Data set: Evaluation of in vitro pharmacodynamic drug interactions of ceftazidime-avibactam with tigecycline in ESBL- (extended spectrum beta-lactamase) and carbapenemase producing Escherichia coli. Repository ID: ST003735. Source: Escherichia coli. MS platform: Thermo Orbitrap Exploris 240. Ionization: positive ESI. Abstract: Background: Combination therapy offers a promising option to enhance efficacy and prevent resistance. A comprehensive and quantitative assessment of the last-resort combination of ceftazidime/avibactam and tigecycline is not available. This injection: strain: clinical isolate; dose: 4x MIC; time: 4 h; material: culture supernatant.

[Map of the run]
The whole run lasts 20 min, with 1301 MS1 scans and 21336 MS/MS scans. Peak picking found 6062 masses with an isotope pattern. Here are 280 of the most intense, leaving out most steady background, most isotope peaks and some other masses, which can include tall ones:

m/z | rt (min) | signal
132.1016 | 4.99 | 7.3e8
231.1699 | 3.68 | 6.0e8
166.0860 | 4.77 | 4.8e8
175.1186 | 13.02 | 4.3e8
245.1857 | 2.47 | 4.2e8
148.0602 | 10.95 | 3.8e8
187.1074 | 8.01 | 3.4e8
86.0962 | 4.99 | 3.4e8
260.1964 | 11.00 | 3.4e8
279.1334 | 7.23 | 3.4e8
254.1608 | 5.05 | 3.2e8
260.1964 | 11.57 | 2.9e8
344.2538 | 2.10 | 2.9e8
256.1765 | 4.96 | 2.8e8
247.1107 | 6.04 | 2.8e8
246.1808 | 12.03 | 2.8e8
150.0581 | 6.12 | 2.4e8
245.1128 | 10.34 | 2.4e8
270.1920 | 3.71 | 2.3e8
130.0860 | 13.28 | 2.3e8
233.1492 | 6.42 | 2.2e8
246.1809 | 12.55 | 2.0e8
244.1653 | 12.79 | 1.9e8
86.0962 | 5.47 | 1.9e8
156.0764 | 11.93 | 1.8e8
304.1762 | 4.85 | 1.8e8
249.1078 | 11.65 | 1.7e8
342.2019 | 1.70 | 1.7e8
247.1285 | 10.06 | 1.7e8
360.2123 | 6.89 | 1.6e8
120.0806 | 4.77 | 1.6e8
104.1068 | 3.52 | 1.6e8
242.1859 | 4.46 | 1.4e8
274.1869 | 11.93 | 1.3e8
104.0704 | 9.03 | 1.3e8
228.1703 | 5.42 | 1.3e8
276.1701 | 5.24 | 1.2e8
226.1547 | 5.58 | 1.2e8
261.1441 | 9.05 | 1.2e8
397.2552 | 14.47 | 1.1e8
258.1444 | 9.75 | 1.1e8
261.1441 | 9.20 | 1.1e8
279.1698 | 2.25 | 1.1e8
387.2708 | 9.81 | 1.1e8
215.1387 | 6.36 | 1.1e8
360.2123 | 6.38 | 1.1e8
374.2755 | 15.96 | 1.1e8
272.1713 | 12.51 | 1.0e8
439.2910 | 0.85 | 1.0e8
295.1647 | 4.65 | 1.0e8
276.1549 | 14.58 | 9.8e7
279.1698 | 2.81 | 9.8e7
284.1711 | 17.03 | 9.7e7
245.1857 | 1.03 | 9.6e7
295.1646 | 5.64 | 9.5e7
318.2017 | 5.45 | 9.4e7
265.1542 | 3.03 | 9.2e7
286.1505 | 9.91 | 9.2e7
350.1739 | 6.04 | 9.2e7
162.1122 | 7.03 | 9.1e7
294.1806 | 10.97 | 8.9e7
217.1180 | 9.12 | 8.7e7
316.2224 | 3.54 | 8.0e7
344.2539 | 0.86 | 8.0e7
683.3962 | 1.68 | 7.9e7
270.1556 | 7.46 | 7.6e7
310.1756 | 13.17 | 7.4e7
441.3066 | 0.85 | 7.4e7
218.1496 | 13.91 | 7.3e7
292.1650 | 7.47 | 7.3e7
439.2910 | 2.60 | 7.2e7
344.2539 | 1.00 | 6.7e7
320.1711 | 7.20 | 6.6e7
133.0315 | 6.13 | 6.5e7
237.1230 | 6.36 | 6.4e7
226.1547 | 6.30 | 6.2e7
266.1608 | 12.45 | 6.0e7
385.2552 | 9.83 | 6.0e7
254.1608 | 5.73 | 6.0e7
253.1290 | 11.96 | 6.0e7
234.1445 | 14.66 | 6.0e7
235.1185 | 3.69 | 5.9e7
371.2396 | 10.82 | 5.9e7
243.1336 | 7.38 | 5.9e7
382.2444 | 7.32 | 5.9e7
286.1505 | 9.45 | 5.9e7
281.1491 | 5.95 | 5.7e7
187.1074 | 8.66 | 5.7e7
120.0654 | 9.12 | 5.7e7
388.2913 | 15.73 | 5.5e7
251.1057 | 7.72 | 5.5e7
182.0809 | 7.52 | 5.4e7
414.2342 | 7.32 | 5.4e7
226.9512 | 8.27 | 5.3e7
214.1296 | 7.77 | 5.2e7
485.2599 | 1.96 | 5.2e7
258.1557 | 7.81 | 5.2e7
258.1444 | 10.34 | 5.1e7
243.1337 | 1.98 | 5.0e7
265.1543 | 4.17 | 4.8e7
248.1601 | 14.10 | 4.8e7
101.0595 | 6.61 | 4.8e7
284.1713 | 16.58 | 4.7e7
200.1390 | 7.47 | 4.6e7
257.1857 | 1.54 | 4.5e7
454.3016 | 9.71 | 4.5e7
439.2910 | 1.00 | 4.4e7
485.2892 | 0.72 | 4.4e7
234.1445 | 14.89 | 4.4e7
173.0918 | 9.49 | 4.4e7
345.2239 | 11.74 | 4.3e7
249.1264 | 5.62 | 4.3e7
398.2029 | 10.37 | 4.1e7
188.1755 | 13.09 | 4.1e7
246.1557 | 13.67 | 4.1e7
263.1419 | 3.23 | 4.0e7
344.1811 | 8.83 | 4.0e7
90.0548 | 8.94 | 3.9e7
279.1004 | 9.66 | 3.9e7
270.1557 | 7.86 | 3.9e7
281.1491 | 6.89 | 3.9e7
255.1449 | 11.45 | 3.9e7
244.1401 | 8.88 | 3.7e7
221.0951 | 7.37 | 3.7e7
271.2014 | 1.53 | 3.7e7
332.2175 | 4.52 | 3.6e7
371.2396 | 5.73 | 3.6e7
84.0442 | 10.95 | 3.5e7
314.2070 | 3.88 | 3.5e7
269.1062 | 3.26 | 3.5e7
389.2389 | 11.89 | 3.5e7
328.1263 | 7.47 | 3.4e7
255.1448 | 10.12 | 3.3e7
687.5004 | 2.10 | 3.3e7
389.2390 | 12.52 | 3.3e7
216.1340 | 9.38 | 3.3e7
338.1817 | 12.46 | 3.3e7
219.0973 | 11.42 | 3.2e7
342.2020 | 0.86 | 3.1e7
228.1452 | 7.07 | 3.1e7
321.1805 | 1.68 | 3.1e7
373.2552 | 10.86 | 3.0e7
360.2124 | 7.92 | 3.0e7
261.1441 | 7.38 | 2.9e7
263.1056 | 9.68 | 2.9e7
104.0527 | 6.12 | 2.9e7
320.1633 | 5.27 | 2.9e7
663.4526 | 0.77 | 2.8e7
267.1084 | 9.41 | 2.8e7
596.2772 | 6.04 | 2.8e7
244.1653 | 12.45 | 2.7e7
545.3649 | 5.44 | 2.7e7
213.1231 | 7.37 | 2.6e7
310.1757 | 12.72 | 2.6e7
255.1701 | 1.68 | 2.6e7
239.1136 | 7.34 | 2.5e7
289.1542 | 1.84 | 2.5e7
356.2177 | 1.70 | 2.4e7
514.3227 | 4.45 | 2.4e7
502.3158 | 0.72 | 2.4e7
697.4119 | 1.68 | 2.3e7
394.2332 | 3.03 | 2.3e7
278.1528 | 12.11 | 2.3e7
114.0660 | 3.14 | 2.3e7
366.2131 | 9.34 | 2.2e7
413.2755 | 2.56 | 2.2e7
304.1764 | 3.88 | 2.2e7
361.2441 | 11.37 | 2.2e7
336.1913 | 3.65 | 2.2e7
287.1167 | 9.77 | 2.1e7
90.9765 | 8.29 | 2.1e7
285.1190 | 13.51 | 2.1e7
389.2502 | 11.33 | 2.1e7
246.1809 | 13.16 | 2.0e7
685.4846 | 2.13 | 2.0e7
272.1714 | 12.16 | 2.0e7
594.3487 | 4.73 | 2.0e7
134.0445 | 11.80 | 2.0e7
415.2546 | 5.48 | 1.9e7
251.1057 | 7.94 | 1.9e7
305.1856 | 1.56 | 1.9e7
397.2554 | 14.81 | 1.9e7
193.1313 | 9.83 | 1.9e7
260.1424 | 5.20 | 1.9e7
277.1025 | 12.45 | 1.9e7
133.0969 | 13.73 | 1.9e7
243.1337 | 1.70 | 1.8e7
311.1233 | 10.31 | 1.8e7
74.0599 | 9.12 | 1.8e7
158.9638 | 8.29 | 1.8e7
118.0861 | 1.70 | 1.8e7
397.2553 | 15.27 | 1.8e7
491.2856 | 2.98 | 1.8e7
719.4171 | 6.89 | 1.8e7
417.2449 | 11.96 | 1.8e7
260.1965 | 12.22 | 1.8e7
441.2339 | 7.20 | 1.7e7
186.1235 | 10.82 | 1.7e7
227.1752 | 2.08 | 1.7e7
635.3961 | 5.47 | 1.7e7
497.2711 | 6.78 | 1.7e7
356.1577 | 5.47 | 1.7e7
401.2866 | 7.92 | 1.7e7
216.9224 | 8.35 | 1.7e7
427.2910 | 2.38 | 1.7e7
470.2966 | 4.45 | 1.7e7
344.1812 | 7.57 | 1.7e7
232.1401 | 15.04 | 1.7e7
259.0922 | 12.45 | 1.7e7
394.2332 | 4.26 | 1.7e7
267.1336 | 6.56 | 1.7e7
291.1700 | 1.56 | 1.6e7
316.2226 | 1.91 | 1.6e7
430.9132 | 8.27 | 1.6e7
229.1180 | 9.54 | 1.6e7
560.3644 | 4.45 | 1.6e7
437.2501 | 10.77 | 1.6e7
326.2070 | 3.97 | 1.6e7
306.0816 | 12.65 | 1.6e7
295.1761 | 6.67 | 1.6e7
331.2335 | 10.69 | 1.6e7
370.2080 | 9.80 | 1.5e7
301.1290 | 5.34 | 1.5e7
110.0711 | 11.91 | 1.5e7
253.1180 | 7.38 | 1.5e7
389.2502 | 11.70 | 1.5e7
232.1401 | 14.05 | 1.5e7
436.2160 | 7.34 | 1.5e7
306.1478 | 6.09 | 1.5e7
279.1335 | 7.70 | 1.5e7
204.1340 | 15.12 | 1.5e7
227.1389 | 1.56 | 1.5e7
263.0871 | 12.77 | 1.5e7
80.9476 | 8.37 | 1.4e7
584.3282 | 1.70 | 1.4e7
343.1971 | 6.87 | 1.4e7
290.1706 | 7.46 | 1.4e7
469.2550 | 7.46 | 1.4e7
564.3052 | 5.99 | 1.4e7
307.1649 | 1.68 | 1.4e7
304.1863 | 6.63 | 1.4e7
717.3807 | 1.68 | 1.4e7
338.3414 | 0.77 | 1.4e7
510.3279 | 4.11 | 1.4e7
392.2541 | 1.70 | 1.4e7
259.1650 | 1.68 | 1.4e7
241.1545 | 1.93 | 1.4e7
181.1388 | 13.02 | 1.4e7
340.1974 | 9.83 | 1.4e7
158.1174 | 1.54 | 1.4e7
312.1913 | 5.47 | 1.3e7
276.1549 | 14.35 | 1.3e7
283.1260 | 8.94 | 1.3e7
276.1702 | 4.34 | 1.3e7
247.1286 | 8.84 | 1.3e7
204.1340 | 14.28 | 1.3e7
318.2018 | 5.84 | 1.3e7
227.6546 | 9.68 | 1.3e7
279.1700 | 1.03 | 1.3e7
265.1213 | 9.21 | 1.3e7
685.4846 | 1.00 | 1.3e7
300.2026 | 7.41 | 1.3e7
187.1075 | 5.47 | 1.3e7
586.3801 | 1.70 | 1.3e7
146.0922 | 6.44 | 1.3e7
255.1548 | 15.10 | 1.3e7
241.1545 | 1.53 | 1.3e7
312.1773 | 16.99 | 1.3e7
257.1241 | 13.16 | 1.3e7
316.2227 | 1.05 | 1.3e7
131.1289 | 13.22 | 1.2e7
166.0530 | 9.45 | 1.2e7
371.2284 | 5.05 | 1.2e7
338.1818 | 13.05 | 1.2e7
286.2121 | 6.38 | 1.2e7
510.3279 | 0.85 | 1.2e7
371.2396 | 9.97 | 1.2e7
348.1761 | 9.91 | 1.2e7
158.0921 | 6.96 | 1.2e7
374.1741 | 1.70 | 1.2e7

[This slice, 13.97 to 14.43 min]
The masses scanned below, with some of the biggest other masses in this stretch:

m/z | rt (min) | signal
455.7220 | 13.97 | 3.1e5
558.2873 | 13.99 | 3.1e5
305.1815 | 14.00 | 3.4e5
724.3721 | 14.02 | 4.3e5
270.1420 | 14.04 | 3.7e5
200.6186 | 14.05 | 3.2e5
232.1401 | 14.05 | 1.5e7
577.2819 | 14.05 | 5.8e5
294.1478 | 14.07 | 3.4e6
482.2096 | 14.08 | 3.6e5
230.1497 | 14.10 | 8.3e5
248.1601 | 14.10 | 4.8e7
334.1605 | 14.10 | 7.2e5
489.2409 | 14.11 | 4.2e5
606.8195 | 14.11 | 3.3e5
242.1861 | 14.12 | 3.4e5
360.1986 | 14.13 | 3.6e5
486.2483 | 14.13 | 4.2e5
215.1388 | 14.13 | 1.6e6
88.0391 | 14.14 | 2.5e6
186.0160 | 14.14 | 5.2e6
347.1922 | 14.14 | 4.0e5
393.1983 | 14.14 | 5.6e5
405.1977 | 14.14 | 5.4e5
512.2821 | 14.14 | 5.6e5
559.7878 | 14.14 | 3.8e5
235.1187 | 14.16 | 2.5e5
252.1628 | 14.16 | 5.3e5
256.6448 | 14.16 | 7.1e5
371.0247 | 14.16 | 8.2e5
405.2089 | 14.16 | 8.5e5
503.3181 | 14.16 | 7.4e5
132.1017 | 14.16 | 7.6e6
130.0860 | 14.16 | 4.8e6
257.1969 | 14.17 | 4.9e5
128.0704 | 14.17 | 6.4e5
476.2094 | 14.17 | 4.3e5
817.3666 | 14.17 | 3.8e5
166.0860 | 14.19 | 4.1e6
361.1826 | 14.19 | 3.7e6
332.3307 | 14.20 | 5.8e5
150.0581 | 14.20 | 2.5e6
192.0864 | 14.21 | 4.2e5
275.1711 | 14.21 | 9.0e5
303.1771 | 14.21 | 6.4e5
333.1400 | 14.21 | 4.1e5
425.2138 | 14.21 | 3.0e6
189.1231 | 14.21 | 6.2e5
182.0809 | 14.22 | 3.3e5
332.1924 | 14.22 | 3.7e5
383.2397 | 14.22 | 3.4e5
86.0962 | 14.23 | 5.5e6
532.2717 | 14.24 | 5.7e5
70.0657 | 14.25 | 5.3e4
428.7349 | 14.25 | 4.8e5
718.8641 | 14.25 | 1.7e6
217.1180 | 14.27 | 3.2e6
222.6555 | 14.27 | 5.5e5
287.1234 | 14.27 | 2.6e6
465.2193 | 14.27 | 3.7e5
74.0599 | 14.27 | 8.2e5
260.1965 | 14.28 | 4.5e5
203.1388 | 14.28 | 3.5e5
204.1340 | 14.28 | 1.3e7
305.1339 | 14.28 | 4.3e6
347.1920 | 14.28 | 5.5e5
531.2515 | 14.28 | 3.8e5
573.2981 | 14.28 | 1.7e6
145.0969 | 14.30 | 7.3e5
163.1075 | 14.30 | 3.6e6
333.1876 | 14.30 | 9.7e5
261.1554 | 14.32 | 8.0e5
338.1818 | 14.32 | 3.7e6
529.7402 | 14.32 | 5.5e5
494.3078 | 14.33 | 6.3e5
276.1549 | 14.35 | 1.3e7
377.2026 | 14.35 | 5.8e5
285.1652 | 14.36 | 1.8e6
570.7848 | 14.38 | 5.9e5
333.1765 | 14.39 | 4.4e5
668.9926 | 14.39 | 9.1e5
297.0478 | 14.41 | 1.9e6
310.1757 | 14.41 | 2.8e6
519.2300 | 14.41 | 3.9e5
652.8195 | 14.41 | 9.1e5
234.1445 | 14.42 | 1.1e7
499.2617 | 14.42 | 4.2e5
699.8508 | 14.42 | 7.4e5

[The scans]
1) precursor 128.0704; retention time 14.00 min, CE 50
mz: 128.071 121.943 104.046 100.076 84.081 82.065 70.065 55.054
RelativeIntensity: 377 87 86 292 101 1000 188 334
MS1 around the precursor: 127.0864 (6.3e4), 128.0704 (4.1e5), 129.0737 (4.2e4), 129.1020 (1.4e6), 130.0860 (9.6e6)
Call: Ion formula C6H10NO2+; adduct and structure open.
Assigned peaks:
- 55.054 = C4H7+ loss of C2H3NO2
- 70.065 = C4H8N+ loss of C2H2O2
- 82.065 = C5H8N+ loss of CH2O2
- 84.081 = C5H10N+ loss of CO2
- 100.076 = C5H10NO+ loss of CO
- 128.071 = precursor

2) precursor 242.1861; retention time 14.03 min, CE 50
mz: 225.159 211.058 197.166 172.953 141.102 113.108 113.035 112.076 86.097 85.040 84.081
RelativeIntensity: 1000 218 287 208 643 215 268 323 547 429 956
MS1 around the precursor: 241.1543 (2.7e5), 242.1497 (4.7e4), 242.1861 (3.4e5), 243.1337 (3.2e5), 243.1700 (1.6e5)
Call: Ion C12H24N3O2+, likely [M+H]+ of C12H23N3O2; structure open.
Assigned peaks:
- 84.081 = C5H10N+
- 85.040 = C3H5N2O+
- 86.097 = C5H12N+
- 112.076 = C6H10NO+
- 113.035 = C4H5N2O2+
- 113.108 = C6H13N2+
- 141.102 = C7H13N2O+
- 225.159 = C12H21N2O2+ loss of NH3
Candidates for C12H23N3O2 [M+H]+, with the chance of each:
- 3-(4-aminobutyl)-6-(2-methylpropyl)piperazine-2,5-dione, CC(C)CC1NC(=O)C(CCCCN)NC1=O (29%)
- 3-(4-aminobutyl)-6-[(2S)-butan-2-yl]piperazine-2,5-dione, CCC(C)C1NC(=O)C(CCCCN)NC1=O (in silico) (10%)
- none of these (61%)

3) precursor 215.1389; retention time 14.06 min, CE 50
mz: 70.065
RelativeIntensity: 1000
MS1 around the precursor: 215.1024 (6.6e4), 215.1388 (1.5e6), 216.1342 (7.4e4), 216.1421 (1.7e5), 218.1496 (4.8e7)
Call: Ion C10H19N2O3+, likely [M+H]+ of C10H18N2O3; structure open. Class: Carboxylic acids and derivatives.
Assigned peaks:
- 70.065 = C4H8N+
Candidates for C10H18N2O3 [M+H]+, with the chance of each:
- H-Pro-Val-OH, CC(C)C(NC(=O)C1CCCN1)C(=O)O (16%)
- none of these (84%)

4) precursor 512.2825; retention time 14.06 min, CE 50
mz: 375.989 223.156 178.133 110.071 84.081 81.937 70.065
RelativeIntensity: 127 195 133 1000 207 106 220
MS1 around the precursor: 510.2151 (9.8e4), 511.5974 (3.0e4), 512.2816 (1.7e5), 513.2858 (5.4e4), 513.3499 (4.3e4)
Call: Ion C22H38N7O7+, likely [M+H]+ of C22H37N7O7; structure open. Class: Polypeptides.
Assigned peaks:
- 70.065 = C4H8N+
- 84.081 = C5H10N+
- 110.071 = C5H8N3+
Candidates for C22H37N7O7 [M+H]+, with the chance of each:
- CCC(C)C(NC(=O)C(N)Cc1cnc[nH]1)C(=O)NC(CCCCN)C(=O)NC(CC(=O)O)C(=O)O (in silico) (6%)
- CC(C)CC(NC(=O)C(N)Cc1cnc[nH]1)C(=O)NC(CCCCN)C(=O)NC(CC(=O)O)C(=O)O (in silico) (4%)
- none of these (90%)

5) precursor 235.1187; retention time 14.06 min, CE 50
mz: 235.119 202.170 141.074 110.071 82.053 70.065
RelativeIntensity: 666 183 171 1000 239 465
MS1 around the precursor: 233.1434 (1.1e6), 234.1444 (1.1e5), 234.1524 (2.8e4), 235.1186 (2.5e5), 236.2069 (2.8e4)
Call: Best structure, with high confidence: Cyclo(his-pro), O=C1C(Cc2cnc[nH]2)N=C(O)C2CCCN12 (C11H14N4O2, [M+H]+). Class: Carboxylic acids and derivatives.
Assigned peaks:
- 70.065 = C4H8N+ pyrrolinium (proline/pyrrolidine immonium)
- 110.071 = C5H8N3+ histidine immonium
- 235.119 = precursor
Candidates for C11H14N4O2 [M+H]+, with the chance of each:
- Cyclo(his-pro), O=C1C(Cc2cnc[nH]2)N=C(O)C2CCCN12 (96%)
- none of these (4%)

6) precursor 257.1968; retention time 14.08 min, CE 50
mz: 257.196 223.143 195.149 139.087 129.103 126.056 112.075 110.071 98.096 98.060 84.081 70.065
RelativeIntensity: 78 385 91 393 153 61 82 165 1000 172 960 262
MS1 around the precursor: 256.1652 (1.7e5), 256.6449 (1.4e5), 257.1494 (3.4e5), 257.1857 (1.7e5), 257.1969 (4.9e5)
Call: Ion formula C12H25N4O2+; adduct and structure open.
Assigned peaks:
- 70.065 = C4H8N+
- 84.081 = C5H10N+
- 98.060 = C5H8NO+
- 98.096 = C6H12N+
- 110.071 = C5H8N3+
- 112.075 = C6H10NO+
- 129.103 = C6H13N2O+
- 139.087 = C7H11N2O+
- 195.149 = C11H19N2O+ loss of CH6N2O
- 257.196 = precursor

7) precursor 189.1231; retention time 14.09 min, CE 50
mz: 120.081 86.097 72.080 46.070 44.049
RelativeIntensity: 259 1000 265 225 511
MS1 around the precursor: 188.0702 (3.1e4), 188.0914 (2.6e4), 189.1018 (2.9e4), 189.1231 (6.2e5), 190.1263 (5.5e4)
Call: Ion formula C8H17N2O3+; adduct and structure open. Class: Carboxylic acids and derivatives. May be an in-source fragment.
Assigned peaks:
- 44.049 = C2H6N+
- 72.080 = C4H10N+
- 86.097 = C5H12N+

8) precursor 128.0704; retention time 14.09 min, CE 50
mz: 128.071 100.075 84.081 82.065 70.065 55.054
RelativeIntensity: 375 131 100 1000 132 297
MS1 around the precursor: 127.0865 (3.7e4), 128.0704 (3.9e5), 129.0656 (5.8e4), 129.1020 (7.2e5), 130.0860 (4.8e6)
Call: Ion formula C6H10NO2+; adduct and structure open.
Assigned peaks:
- 55.054 = C4H7+ loss of C2H3NO2
- 70.065 = C4H8N+ loss of C2H2O2
- 82.065 = C5H8N+ loss of CH2O2
- 84.081 = C5H10N+ loss of CO2
- 100.075 = C5H10NO+ loss of CO
- 128.071 = precursor
Candidates, with the chance of each:
- O=C(O)C1=NCCCC1 as [M+H]+ (31%)
- Isoguvacine, O=C(O)C1=CCNCC1 as [M+H]+ (7%)
- O=C(O)C1CCC(O)CN1 as [M+H-H2O]+ (4%)
- 4-Methylene-proline, C=C1CNC(C(=O)O)C1 as [M+H]+ (4%)
- none of these (54%)

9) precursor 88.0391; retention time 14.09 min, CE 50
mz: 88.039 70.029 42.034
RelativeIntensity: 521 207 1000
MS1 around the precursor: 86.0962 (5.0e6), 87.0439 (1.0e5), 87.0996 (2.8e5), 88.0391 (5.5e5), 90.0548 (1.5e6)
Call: Ion formula C3H6NO2+; adduct and structure open. May be an in-source fragment.
Assigned peaks:
- 42.034 = C2H4N+ loss of CH2O2
- 70.029 = C3H4NO+ loss of H2O
- 88.039 = precursor

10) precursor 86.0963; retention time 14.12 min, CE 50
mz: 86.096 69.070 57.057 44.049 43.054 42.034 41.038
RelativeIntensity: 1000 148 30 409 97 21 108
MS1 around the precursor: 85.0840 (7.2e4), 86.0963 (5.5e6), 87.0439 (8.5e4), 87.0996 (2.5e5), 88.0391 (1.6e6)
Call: Ion formula C5H12N+; adduct and structure open.
Assigned peaks:
- 41.038 = C3H5+ loss of C2H7N
- 42.034 = C2H4N+ loss of C3H8
- 43.054 = C3H7+ loss of C2H5N
- 44.049 = C2H6N+ loss of C3H6
- 69.070 = C5H9+ loss of NH3
- 86.096 = precursor

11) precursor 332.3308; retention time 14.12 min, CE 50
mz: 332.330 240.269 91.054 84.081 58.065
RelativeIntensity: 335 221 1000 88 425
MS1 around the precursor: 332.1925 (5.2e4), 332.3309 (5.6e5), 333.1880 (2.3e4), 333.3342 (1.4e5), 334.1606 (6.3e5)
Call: Ion formula C23H42N+; adduct and structure open. Class: Benzene and substituted derivatives.
Assigned peaks:
- 58.065 = C3H8N+
- 84.081 = C5H10N+
- 91.054 = C7H7+
- 240.269 = C16H34N+ loss of C7H8
- 332.330 = precursor

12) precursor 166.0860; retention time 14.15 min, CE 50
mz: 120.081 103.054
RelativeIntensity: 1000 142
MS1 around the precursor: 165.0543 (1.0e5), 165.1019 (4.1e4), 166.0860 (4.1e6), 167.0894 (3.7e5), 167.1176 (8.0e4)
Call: Level 2: Phenylalanine | C9H11NO2 | [M+H]+ | NC(Cc1ccccc1)C(=O)O. Compound class: Organic acids and derivatives / Carboxylic acids and derivatives.
Assigned peaks:
- 103.054 = C8H7+ loss of CH5NO2
- 120.081 = C8H10N+ loss of CH2O2

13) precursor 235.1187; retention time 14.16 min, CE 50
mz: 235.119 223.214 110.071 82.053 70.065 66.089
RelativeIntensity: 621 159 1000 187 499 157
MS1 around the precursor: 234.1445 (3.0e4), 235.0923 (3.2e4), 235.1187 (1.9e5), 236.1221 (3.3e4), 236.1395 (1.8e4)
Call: Best structure, with high confidence: Cyclo(his-pro), O=C1C(Cc2cnc[nH]2)N=C(O)C2CCCN12 (C11H14N4O2, [M+H]+). Class: Carboxylic acids and derivatives.
Assigned peaks:
- 70.065 = C4H8N+ pyrrolinium (proline/pyrrolidine immonium)
- 110.071 = C5H8N3+ histidine immonium
- 235.119 = precursor
Candidates for C11H14N4O2 [M+H]+, with the chance of each:
- Cyclo(his-pro), O=C1C(Cc2cnc[nH]2)N=C(O)C2CCCN12 (96%)
- none of these (4%)

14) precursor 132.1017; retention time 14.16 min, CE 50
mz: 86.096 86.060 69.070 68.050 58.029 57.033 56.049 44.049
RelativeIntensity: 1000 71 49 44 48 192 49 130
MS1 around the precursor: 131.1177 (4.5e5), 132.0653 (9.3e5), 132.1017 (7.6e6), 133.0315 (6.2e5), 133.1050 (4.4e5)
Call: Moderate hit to Leucine, C(C(C)C)C(N)C(=O)O; C6H13NO2 as [M+H]+. The formula is firmer than the structure. Could also be Norleucine (CCCCC(N)C(=O)O).
Assigned peaks:
- 44.049 = C2H6N+ loss of C4H8O2
- 69.070 = C5H9+ loss of CH5NO2
- 86.096 = C5H12N+ loss of CH2O2

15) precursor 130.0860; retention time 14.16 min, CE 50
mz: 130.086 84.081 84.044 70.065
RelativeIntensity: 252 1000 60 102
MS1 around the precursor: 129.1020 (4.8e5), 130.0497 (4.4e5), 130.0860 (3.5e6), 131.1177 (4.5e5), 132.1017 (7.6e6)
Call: Ion formula C6H12NO2+; adduct and structure open. Class: Carboxylic acids and derivatives. May be an in-source fragment.
Assigned peaks:
- 70.065 = C4H8N+ loss of C2H4O2
- 84.044 = C4H6NO+ loss of C2H6O
- 84.081 = C5H10N+ loss of CH2O2
- 130.086 = precursor

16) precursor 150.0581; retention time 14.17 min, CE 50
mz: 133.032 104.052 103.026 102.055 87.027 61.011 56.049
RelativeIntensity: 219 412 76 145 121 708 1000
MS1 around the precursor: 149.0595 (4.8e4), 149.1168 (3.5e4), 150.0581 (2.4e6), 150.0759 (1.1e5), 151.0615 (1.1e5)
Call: Methionine, C5H11NO2S, [M+H]+, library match (level 2). SMILES CSCCC(N)C(=O)O.
Assigned peaks:
- 56.049 = C3H6N+ loss of C2H6O2S
- 61.011 = C2H5S+ loss of C3H7NO2
- 87.027 = C4H7S+ loss of CH5NO2
- 102.055 = C4H8NO2+ loss of CH4S
- 104.052 = C4H10NS+ loss of CH2O2
- 133.032 = C5H9O2S+ loss of NH3

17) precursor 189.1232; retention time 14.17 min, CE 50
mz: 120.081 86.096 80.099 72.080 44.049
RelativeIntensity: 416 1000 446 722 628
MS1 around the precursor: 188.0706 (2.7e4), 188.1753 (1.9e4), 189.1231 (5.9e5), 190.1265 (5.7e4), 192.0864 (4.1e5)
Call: Ion formula C8H17N2O3+; adduct and structure open. Class: Carboxylic acids and derivatives. May be an in-source fragment.
Assigned peaks:
- 44.049 = C2H6N+
- 72.080 = C4H10N+
- 86.096 = C5H12N+

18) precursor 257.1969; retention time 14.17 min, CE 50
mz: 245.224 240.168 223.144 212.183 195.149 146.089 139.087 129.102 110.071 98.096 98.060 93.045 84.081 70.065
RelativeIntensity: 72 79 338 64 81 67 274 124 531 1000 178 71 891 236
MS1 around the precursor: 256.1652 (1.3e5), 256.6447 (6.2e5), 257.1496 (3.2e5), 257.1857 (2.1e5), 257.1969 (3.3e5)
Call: Ion formula C12H25N4O2+; adduct and structure open.
Assigned peaks:
- 70.065 = C4H8N+
- 84.081 = C5H10N+
- 93.045 = C5H5N2+
- 98.060 = C5H8NO+
- 98.096 = C6H12N+
- 110.071 = C5H8N3+
- 129.102 = C6H13N2O+
- 139.087 = C7H11N2O+
- 195.149 = C11H19N2O+ loss of CH6N2O

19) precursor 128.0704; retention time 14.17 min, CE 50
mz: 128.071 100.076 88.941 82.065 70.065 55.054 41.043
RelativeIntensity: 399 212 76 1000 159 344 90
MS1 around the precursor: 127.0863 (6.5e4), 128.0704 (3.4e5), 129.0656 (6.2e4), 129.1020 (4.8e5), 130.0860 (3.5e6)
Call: Ion formula C6H10NO2+; adduct and structure open.
Assigned peaks:
- 55.054 = C4H7+ loss of C2H3NO2
- 70.065 = C4H8N+ loss of C2H2O2
- 82.065 = C5H8N+ loss of CH2O2
- 100.076 = C5H10NO+ loss of CO
- 128.071 = precursor

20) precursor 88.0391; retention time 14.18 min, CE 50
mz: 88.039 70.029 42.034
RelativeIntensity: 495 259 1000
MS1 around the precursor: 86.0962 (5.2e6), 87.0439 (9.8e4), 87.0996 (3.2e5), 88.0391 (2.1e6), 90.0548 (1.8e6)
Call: Ion formula C3H6NO2+; adduct and structure open. May be an in-source fragment.
Assigned peaks:
- 42.034 = C2H4N+ loss of CH2O2
- 70.029 = C3H4NO+ loss of H2O
- 88.039 = precursor

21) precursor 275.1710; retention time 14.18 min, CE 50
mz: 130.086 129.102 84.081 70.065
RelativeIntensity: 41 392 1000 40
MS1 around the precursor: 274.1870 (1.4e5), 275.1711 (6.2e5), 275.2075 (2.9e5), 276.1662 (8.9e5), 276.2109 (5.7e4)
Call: Ion formula C11H23N4O4+; adduct and structure open. Class: Carboxylic acids and derivatives.
Assigned peaks:
- 70.065 = C4H8N+
- 84.081 = C5H10N+
- 129.102 = C6H13N2O+
- 130.086 = C6H12NO2+

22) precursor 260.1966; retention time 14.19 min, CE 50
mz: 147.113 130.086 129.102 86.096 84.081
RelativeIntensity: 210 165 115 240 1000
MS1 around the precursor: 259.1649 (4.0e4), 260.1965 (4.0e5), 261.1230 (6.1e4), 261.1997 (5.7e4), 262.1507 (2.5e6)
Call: [M+H]+ of H-Lys-Leu-OH (C12H25N3O3); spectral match. CC(C)CC(NC(=O)C(N)CCCCN)C(=O)O The isomer isoleucyl-lysine (CCC(C)C(N)C(=O)NC(CCCCN)C(=O)O) fits about as well.
Assigned peaks:
- 84.081 = C5H10N+
- 86.096 = C5H12N+
- 129.102 = C6H13N2O+
- 130.086 = C6H12NO2+
- 147.113 = C6H15N2O2+

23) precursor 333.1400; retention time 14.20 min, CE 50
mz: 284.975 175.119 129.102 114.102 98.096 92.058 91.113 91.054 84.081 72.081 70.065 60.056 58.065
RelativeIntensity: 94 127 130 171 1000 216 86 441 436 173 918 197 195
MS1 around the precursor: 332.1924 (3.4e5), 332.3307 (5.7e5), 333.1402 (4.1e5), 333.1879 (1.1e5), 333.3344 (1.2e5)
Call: Level 4: C12H20N4O7 | [M+H]+.
Assigned peaks:
- 58.065 = C3H8N+
- 70.065 = C4H8N+
- 72.081 = C4H10N+
- 84.081 = C5H10N+
- 91.054 = C7H7+
- 98.096 = C6H12N+
- 114.102 = C5H12N3+
- 129.102 = C6H13N2O+
- 175.119 = C6H15N4O2+

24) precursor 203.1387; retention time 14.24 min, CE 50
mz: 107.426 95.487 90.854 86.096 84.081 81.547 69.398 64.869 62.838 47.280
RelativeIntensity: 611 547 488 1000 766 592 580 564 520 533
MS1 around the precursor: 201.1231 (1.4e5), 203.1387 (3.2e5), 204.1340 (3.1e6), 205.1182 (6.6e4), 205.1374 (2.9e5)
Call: Ion formula C9H19N2O3+; adduct and structure open. This scan alone may not settle the call. Much of the strong signal is not assigned to this ion.

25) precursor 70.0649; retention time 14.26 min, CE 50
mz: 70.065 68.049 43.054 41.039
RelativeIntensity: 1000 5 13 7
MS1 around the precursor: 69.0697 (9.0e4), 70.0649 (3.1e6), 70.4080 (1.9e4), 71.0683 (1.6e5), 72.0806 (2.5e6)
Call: Ion formula C4H8N+; adduct and structure open.
Assigned peaks:
- 41.039 = C3H5+ loss of CH3N
- 43.054 = C3H7+ loss of HCN
- 70.065 = precursor

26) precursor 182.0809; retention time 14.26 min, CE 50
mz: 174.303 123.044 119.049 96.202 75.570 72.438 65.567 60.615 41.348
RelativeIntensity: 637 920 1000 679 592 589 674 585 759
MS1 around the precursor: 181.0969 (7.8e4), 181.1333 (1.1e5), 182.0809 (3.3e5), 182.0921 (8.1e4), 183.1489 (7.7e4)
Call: Ion formula C9H12NO3+; adduct and structure open. This scan alone may not settle the call. Much of the strong signal is not assigned to this ion.

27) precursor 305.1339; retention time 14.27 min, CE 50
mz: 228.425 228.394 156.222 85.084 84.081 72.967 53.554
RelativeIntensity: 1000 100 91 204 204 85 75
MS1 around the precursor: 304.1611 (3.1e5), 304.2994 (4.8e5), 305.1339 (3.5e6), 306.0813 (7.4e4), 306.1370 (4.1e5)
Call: Ion formula probably C12H21N2O7+. This scan alone may not settle the call. Much of the strong signal is not assigned to this ion.

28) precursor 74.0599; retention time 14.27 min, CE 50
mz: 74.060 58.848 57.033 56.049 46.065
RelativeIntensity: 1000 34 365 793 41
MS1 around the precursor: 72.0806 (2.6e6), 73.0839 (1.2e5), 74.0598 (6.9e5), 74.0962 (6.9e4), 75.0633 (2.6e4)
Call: Ion formula C3H8NO+; adduct and structure open. May be an in-source fragment.
Assigned peaks:
- 46.065 = C2H8N+ loss of CO
- 56.049 = C3H6N+ loss of H2O
- 57.033 = C3H5O+ loss of NH3
- 74.060 = precursor

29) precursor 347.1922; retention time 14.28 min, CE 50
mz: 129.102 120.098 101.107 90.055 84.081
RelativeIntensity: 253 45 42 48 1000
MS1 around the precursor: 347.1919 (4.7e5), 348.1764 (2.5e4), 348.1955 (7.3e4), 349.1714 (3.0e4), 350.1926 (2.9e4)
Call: Ion C14H27N4O6+, likely [M+H]+ of C14H26N4O6; structure open.
Assigned peaks:
- 84.081 = C5H10N+
- 90.055 = C3H8NO2+
- 101.107 = C5H13N2+
- 129.102 = C6H13N2O+
Candidates for C14H26N4O6 [M+H]+, with the chance of each:
- Lys-Glu-Ala, CC(NC(=O)C(CCC(=O)O)NC(=O)C(N)CCCCN)C(=O)O (27%)
- Glu-Lys-Ala, CC(NC(=O)C(CCCCN)NC(=O)C(N)CCC(=O)O)C(=O)O (6%)
- none of these (67%)

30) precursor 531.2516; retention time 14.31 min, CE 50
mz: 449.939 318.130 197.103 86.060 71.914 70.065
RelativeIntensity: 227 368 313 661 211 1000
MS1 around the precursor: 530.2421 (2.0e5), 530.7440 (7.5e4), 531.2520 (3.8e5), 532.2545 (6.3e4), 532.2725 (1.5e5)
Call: Ion C20H35N8O9+, likely [M+H]+ of C20H34N8O9; structure open. This scan alone may not settle the call.
Assigned peaks:
- 70.065 = C4H8N+
- 86.060 = C4H8NO+
- 197.103 = C8H13N4O2+

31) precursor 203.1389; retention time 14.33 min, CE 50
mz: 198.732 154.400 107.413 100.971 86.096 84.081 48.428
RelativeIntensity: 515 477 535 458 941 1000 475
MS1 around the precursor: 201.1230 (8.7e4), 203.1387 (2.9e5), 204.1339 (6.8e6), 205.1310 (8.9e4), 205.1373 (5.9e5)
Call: Ion formula C9H19N2O3+; adduct and structure open. Much of the strong signal is not assigned to this ion.

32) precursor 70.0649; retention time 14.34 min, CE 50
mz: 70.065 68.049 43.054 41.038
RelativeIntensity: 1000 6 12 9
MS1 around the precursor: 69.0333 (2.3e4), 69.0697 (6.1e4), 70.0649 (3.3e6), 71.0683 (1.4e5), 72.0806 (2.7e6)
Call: Ion formula C4H8N+; adduct and structure open.
Assigned peaks:
- 41.038 = C3H5+ loss of CH3N
- 43.054 = C3H7+ loss of HCN
- 70.065 = precursor

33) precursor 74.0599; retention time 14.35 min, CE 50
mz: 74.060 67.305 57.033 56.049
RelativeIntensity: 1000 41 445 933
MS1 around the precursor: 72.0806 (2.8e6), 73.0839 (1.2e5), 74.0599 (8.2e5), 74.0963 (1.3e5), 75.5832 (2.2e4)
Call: Ion formula C3H8NO+; adduct and structure open. May be an in-source fragment.
Assigned peaks:
- 56.049 = C3H6N+ loss of H2O
- 57.033 = C3H5O+ loss of NH3
- 74.060 = precursor

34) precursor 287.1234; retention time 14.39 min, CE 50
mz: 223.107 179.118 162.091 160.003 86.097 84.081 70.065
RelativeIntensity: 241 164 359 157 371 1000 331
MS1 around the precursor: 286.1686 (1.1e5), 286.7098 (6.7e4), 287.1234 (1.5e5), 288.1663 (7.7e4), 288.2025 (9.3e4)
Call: Ion formula C12H19N2O6+; adduct and structure open. Class: Carboxylic acids and derivatives. This scan alone may not settle the call.
Assigned peaks:
- 70.065 = C4H8N+
- 84.081 = C5H10N+
- 86.097 = C5H12N+
- 162.091 = C10H12NO+
- 179.118 = C10H15N2O+
- 223.107 = C11H15N2O3+ loss of CH2O2 + H2O
Candidates for C12H18N2O6 [M+H]+, with the chance of each:
- NC(CCCCn1c(CO)cc(O)c1C(=O)O)C(=O)O (in silico) (10%)
- none of these (90%)

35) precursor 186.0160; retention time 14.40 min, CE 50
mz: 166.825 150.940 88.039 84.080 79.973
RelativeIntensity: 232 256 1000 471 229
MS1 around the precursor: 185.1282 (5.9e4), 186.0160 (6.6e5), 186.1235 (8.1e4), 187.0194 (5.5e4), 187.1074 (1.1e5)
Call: Ion formula C3H9NO6P+; adduct and structure open.

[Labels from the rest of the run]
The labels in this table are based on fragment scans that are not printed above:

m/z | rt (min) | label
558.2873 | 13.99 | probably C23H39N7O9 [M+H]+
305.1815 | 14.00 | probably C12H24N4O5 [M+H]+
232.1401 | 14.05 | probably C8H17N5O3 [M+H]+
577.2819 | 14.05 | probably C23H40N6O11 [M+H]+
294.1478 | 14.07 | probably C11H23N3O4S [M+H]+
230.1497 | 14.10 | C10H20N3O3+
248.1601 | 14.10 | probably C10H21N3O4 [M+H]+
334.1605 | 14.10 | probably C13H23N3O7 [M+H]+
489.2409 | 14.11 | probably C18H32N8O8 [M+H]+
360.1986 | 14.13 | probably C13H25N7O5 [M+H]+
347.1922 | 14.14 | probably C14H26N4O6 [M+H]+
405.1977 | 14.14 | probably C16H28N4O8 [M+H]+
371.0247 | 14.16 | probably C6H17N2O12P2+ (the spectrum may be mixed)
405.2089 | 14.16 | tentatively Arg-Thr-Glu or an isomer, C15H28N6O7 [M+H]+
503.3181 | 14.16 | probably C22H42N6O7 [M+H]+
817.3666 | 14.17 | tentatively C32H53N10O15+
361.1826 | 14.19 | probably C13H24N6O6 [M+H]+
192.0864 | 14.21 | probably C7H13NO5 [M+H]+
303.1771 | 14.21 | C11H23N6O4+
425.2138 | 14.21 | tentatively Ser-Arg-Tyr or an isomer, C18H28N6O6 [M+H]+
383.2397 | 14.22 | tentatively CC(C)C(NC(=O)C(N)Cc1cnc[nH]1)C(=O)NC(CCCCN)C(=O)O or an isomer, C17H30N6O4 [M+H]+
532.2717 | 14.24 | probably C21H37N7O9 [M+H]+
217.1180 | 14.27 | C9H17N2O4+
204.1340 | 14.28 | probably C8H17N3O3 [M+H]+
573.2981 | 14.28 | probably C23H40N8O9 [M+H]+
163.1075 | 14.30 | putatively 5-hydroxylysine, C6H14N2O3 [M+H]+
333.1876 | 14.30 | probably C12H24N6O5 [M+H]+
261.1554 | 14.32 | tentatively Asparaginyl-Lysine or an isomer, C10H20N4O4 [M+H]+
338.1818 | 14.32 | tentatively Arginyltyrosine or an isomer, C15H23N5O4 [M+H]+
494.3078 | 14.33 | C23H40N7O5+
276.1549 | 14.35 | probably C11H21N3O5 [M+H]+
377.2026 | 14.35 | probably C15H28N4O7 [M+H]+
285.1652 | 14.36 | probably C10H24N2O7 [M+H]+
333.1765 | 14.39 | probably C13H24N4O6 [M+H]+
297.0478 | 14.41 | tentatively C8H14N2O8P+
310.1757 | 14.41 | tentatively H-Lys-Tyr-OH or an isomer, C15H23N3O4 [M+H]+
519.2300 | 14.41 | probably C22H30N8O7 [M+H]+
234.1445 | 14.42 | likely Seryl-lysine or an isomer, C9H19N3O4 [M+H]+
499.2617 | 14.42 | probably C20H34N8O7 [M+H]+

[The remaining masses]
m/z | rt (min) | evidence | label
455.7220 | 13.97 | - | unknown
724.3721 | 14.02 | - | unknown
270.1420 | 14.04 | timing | probably [M+Na]+ of the molecule that gives 248.1601 (C10H21N3O4)
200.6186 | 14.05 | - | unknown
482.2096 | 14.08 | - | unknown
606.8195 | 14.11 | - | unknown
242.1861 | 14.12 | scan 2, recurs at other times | probably C12H23N3O2 [M+H]+ (perhaps background, or a peak's tail)
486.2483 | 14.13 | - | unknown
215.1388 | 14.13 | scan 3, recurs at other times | probably C10H18N2O3 [M+H]+ (perhaps background, or a peak's tail)
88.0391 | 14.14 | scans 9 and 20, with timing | C3H6NO2+, probably an in-source fragment of the molecule that gives 186.0160 (C3H9NO6P+)
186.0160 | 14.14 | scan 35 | probably C3H9NO6P+
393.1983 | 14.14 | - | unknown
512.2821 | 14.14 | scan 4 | probably C22H37N7O7 [M+H]+
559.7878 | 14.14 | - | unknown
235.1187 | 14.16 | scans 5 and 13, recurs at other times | Cyclo(his-pro), C11H14N4O2 [M+H]+ (perhaps background, or a peak's tail)
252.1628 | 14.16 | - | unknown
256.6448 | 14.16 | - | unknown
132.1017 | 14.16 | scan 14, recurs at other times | tentatively Leucine or an isomer, C6H13NO2 [M+H]+ (perhaps background, or a peak's tail)
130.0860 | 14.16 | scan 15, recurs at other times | C6H12NO2+ (perhaps background, or a peak's tail)
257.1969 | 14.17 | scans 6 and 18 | C12H25N4O2+
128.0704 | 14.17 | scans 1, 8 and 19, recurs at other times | C6H10NO2+ (perhaps background, or a peak's tail)
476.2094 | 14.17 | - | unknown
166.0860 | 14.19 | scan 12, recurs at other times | putatively Phenylalanine, C9H11NO2 [M+H]+ (perhaps background, or a peak's tail)
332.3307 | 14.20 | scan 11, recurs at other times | C23H42N+ (perhaps background, or a peak's tail)
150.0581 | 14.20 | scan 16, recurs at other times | putatively Methionine, C5H11NO2S [M+H]+ (perhaps background, or a peak's tail)
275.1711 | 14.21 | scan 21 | C11H23N4O4+
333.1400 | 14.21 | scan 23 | probably C12H20N4O7 [M+H]+
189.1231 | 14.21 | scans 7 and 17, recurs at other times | C8H17N2O3+ (perhaps background, or a peak's tail)
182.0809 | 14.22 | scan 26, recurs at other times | probably C9H12NO3+ (the spectrum may be mixed) (perhaps background, or a peak's tail)
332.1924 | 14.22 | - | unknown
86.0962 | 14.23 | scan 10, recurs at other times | C5H12N+ (perhaps background, or a peak's tail)
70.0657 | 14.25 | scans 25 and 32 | C4H8N+
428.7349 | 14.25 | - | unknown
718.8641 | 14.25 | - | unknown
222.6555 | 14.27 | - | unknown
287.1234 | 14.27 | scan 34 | probably C12H19N2O6+
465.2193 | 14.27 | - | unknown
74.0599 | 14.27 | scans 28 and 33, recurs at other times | C3H8NO+ (perhaps background, or a peak's tail)
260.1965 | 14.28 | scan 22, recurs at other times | putatively H-Lys-Leu-OH or an isomer, C12H25N3O3 [M+H]+ (perhaps background, or a peak's tail)
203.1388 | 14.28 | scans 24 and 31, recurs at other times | probably C9H19N2O3+ (the spectrum may be mixed) (perhaps background, or a peak's tail)
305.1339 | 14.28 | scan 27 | tentatively C12H21N2O7+ (the spectrum may be mixed)
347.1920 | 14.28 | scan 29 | probably C14H26N4O6 [M+H]+
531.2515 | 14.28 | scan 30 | probably C20H34N8O9 [M+H]+
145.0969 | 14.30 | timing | probably [M+H-H2O]+ of the molecule that gives 163.1075 (putatively 5-hydroxylysine)
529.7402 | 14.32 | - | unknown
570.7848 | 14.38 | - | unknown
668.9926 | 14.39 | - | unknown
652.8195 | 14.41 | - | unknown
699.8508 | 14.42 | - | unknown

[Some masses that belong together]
- At 14.10 min, 2 masses probably come from one molecule, C10H21N3O4: 248.1601 [M+H]+ and 270.1420 [M+Na]+.
- At 14.30 min, 2 masses probably come from one molecule, putatively 5-hydroxylysine (C6H14N2O3): 163.1075 [M+H]+ and 145.0969 [M+H-H2O]+.